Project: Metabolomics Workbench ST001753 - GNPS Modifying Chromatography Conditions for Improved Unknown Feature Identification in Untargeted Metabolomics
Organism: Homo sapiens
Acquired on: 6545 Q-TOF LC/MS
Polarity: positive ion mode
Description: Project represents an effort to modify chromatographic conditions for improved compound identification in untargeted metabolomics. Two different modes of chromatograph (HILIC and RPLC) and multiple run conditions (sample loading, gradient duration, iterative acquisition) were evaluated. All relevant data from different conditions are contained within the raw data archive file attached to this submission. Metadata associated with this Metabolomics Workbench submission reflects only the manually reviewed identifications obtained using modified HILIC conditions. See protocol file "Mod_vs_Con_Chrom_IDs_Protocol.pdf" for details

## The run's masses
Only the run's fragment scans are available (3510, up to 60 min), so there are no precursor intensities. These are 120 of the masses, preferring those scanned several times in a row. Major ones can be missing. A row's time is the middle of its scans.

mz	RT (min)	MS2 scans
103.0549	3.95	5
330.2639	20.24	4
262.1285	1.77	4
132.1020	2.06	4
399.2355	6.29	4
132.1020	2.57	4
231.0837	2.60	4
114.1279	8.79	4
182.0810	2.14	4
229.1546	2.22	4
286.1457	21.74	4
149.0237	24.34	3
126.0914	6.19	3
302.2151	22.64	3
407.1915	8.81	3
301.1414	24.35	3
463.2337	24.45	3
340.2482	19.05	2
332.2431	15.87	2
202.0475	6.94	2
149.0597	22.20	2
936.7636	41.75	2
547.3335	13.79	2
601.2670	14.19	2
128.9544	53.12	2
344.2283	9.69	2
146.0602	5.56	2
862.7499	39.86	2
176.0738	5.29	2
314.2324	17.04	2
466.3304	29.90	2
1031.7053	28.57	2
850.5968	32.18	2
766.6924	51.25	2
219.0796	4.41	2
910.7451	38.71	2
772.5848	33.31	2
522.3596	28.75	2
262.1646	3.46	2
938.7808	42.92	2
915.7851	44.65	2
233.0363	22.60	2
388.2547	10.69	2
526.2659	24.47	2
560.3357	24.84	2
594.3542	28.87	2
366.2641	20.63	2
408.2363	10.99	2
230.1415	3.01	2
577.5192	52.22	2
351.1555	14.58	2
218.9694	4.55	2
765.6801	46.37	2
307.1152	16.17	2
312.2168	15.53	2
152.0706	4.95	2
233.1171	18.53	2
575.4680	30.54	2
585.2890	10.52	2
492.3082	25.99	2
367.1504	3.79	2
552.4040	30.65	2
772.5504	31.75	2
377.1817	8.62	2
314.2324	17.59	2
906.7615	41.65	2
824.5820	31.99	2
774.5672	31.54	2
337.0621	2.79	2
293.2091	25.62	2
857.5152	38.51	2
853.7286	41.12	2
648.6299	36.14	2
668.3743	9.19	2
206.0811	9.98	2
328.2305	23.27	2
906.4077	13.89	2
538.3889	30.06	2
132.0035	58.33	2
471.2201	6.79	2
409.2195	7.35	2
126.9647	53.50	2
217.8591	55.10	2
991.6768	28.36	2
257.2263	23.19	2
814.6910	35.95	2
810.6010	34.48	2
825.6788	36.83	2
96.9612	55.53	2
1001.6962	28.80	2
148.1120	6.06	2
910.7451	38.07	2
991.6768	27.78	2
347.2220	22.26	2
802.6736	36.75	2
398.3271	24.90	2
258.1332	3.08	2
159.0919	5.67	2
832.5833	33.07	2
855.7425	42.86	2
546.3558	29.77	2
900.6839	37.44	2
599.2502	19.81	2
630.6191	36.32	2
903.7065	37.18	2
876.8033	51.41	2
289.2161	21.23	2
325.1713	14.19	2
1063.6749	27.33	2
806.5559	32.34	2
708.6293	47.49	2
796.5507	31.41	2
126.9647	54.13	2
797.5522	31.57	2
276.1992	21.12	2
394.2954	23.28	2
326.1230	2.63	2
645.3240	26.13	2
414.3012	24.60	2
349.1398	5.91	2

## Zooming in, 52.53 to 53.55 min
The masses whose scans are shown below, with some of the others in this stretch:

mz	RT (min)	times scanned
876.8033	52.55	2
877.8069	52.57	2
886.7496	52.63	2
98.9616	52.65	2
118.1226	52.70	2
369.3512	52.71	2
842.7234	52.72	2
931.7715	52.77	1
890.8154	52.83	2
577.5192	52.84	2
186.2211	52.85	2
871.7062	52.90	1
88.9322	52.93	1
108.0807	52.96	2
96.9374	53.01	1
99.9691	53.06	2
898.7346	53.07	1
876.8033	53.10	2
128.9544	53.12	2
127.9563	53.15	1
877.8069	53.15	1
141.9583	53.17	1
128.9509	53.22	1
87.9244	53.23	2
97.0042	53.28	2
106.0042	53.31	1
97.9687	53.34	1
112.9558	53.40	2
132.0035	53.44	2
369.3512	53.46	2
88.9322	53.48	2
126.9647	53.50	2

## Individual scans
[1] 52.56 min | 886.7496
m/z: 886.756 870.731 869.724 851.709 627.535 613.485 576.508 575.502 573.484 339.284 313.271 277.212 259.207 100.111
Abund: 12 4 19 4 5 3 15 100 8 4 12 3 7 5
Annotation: Precursor loses NH3 to 869.724. Peaks explained: 869.724 C55H97O7+, 575.502 C37H67O4+, 573.484 C37H65O4+, 313.271 C19H37O3+. Tentative composition C55H100NO7+.

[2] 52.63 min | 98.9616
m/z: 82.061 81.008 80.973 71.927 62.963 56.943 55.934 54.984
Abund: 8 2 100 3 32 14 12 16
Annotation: Reads as inorganic or metal-containing ion. Confidence 0.80.

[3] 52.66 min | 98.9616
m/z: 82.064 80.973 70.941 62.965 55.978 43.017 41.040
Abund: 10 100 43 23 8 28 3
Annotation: Reads as inorganic or metal-containing ion. Confidence 0.80.

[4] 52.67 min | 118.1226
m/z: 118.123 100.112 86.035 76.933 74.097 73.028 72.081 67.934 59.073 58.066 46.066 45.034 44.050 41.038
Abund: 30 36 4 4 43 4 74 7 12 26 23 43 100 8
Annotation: Assigned product ions: 74.097 C4H12N+, 72.081 C4H10N+, 44.050 C2H6N+. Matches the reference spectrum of N,N-Diethylethanolamine. Formula C6H15NO, ion [M+H]+, structure CCN(CC)CCO. Class: Organic nitrogen compounds / Organonitrogen compounds.

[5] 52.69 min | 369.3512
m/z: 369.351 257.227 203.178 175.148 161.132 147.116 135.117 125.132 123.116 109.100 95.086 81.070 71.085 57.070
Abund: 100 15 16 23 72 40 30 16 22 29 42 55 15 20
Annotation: Peaks explained: 161.132 C12H17+, 81.070 C6H9+. Ion formula C27H45+; adduct and structure open. Confidence 1.00. Class: Steroids and steroid derivatives.

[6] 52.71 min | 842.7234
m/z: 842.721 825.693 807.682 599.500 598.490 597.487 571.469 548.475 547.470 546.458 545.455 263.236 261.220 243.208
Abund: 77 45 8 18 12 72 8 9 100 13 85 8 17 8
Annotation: Fragment formulas: 825.693 C53H93O6+, 597.487 C39H65O4+, 547.470 C35H63O4+, 545.455 C35H61O4+. Level 3: TG 50:5 | C53H92O6 | [M+NH4]+.

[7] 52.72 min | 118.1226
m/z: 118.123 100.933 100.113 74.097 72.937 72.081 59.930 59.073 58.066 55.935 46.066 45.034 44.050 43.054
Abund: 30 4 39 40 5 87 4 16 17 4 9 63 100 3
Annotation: Assigned ions: 72.081 C4H10N+, 44.050 C2H6N+. [M+H]+ of N,N-Diethylethanolamine (C6H15NO); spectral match. CCN(CC)CCO. Compound class: Organic nitrogen compounds / Organonitrogen compounds.

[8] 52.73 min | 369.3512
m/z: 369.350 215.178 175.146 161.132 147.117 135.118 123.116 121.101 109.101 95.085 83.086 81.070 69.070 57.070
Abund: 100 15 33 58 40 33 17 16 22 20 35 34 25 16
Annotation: Assigned ions: 161.132 C12H17+, 147.117 C11H15+, 135.118 C10H15+, 83.086 C6H11+, 81.070 C6H9+, 69.070 C5H9+. Ion formula C27H45+; adduct and structure open. Confidence 1.00. Class: Steroids and steroid derivatives.

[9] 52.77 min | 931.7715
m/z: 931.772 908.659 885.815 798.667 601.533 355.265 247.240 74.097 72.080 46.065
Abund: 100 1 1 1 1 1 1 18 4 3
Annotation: By mass alone: 72.080 C4H10N+, 46.065 C2H8N+. No formula scored well. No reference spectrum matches.

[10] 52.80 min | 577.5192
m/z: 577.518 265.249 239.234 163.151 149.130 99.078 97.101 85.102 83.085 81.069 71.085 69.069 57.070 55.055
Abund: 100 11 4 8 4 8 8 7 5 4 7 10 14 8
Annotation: Assigned product ions: 69.069 C5H9+, 57.070 C4H9+. Ion formula C37H69O4+; adduct and structure open. Confidence 0.99. Class: Glycerolipids.

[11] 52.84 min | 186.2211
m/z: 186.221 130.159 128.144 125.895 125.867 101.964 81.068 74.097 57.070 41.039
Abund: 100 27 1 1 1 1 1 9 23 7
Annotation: Peaks explained: 130.159 C8H20N+, 74.097 C4H12N+, 57.070 C4H9+, 41.039 C3H5+. Ion formula C12H28N+; adduct and structure open. Confidence 1.00. Class: Organonitrogen compounds.

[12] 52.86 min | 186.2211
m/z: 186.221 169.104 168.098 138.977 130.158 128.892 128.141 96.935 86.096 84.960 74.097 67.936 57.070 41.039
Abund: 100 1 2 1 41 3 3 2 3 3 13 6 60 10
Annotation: Assigned product ions: 130.158 C8H20N+, 57.070 C4H9+. Ion formula C12H28N+; adduct and structure open. Confidence 1.00. Class: Organonitrogen compounds.

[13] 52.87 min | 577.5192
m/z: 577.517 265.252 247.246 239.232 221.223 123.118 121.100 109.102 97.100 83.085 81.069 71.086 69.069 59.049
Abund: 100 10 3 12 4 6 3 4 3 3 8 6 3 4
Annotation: Peaks explained: 265.252 C18H33O+, 109.102 C8H13+, 97.100 C7H13+, 81.069 C6H9+, 71.086 C5H11+, 59.049 C3H7O+. Ion formula C37H69O4+; adduct and structure open. Confidence 0.96. Class: Glycerolipids.

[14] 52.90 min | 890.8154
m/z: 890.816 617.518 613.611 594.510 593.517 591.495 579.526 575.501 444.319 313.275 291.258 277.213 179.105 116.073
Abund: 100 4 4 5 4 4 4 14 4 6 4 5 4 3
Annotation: Assigned ions: 613.611 C39H81O4+, 594.510 C36H68NO5+, 591.495 C37H67O5+, 575.501 C37H67O4+, 313.275 C19H37O3+, 179.105 C11H15O2+. Tentative composition C56H108NO6+.

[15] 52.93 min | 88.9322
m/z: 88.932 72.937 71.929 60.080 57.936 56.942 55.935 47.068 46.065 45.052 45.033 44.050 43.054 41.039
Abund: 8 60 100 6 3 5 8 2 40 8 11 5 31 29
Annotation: Probably not a sample metabolite as such: iron adduct ion, FeHO2+. Confidence 0.97.

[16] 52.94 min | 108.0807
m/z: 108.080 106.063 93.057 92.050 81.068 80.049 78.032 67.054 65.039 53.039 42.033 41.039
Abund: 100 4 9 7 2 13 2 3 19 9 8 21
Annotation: Fragments: 65.039 C5H5+, 41.039 C3H5+. Formula C7H9N, ion [M+H]+. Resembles 2,6-Dimethylpyridine (Cc1cccc(C)n1) but not peak for peak; possibly an isomer. Belongs to Pyridines and derivatives.

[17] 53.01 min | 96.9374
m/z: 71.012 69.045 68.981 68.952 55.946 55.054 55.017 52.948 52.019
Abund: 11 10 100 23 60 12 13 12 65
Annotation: Reads as inorganic or metal-containing ion. Confidence 0.80.

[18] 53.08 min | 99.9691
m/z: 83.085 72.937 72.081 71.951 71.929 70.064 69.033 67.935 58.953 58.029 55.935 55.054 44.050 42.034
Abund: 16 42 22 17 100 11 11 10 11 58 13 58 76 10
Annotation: No formula scored well. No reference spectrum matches.

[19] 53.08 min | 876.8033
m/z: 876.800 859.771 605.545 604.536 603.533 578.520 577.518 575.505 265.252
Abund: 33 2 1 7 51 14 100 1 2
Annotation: triacylglycerol; TG 52:2; C55H102O6; [M+NH4]+.

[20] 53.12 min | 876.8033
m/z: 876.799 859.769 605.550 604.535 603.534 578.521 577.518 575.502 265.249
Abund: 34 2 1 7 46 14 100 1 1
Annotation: Fragment formulas: 603.534 C39H71O4+, 577.518 C37H69O4+. Lipid: TG 52:2 (C55H102O6, [M+NH4]+).

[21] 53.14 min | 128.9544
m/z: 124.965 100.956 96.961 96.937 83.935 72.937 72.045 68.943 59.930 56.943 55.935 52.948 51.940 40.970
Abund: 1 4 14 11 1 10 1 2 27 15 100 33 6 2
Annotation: Reads as inorganic or metal-containing ion. Confidence 0.80.

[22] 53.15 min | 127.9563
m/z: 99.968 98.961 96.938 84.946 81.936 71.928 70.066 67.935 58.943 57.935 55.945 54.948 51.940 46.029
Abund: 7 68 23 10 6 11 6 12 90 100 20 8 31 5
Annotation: Reads as inorganic or metal-containing ion. Confidence 0.80.

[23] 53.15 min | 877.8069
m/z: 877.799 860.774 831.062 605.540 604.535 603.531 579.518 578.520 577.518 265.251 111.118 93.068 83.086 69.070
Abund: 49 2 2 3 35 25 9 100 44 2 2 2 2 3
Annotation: Ion formula C55H106NO6+; adduct and structure open. What was isolated is the M+1 isotope of that ion.

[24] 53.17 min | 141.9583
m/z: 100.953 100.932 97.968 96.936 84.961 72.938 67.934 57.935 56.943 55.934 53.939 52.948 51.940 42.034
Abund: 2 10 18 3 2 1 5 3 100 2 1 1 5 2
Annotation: Reads as inorganic or metal-containing ion. Confidence 0.80.

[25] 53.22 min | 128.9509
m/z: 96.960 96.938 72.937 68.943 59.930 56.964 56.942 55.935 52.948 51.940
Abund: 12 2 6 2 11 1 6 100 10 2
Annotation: Reads as inorganic or metal-containing ion. Confidence 0.80.

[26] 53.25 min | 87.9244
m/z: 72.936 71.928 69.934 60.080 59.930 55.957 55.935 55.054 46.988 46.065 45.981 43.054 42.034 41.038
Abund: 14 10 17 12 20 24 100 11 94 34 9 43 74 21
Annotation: Reads as inorganic or metal-containing ion. Confidence 0.80.

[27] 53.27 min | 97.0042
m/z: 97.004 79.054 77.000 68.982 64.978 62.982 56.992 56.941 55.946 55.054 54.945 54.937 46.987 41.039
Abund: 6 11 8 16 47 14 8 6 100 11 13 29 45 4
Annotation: Reads as inorganic or metal-containing ion. Confidence 0.80.

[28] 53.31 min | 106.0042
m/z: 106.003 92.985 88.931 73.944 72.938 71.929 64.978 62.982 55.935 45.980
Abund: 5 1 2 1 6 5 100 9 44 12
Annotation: Reads as inorganic or metal-containing ion. Confidence 0.80.

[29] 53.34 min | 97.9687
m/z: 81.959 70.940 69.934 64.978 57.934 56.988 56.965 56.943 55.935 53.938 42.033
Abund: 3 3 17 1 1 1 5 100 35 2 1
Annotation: Reads as inorganic or metal-containing ion. Confidence 0.80.

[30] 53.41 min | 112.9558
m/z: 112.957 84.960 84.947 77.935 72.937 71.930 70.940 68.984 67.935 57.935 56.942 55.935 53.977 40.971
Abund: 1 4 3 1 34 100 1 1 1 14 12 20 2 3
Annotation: Reads as inorganic or metal-containing ion. Confidence 0.80.

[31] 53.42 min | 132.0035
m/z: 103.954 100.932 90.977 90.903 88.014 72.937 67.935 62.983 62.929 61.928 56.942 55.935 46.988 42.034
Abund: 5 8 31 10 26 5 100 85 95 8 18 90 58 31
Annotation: Reads as inorganic or metal-containing ion. Confidence 0.80.

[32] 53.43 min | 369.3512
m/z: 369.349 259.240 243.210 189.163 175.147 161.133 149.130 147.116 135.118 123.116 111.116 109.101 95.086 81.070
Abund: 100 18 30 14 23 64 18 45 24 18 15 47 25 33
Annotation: Fragment formulas: 161.133 C12H17+, 109.101 C8H13+. Ion formula C27H45+; adduct and structure open. Confidence 1.00. Class: Steroids and steroid derivatives.

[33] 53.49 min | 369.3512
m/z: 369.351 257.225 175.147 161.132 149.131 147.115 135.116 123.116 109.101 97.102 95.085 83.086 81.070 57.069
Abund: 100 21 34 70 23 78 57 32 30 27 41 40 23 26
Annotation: Peaks explained: 161.132 C12H17+, 135.116 C10H15+. Ion formula C27H45+; adduct and structure open. Confidence 1.00. Class: Steroids and steroid derivatives.

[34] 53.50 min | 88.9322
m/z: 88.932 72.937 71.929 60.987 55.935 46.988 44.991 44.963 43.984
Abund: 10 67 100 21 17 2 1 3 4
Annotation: Reads as inorganic or metal-containing ion. Confidence 0.80.

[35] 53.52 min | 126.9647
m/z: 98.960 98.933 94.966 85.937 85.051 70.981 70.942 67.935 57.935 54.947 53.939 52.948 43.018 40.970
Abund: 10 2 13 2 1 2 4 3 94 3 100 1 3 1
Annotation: Reads as inorganic or metal-containing ion. Confidence 0.80.

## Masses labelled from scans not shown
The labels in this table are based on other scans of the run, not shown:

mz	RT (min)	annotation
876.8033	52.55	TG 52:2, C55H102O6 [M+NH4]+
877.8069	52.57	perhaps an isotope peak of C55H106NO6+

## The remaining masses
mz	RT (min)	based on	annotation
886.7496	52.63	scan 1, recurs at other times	tentatively C55H100NO7+ (perhaps background, or a peak's tail)
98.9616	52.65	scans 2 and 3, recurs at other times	probably an inorganic or metal-containing ion (perhaps background, or a peak's tail)
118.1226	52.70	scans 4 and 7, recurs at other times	putatively N,N-Diethylethanolamine, C6H15NO [M+H]+, usually a lab contaminant (perhaps background, or a peak's tail)
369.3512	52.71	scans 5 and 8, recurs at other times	C27H45+ (perhaps background, or a peak's tail)
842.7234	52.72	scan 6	TG 50:5, C53H92O6 [M+NH4]+
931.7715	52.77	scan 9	unknown
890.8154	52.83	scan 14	tentatively C56H108NO6+
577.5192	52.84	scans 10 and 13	C37H69O4+
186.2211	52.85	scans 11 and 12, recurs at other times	C12H28N+ (perhaps background, or a peak's tail)
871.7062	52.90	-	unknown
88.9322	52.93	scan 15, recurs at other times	probably an iron adduct ion (perhaps background, or a peak's tail)
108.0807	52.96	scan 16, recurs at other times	tentatively 2,6-Dimethylpyridine or an isomer, C7H9N [M+H]+, usually a lab contaminant (perhaps background, or a peak's tail)
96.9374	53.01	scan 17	probably an inorganic or metal-containing ion
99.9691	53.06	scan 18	unknown
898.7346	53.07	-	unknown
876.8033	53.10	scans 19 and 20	TG 52:2, C55H102O6 [M+NH4]+
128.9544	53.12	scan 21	probably an inorganic or metal-containing ion
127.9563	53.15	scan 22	probably an inorganic or metal-containing ion
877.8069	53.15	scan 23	perhaps an isotope peak of C55H106NO6+
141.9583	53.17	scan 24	probably an inorganic or metal-containing ion
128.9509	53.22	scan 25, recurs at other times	probably an inorganic or metal-containing ion (perhaps background, or a peak's tail)
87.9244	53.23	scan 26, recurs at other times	probably an inorganic or metal-containing ion (perhaps background, or a peak's tail)
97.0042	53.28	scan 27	probably an inorganic or metal-containing ion
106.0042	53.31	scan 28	probably an inorganic or metal-containing ion
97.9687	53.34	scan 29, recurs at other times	probably an inorganic or metal-containing ion (perhaps background, or a peak's tail)
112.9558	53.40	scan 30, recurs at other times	probably an inorganic or metal-containing ion (perhaps background, or a peak's tail)
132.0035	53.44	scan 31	probably an inorganic or metal-containing ion
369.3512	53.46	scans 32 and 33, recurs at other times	C27H45+ (perhaps background, or a peak's tail)
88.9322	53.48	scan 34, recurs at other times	probably an inorganic or metal-containing ion (perhaps background, or a peak's tail)
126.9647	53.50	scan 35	probably an inorganic or metal-containing ion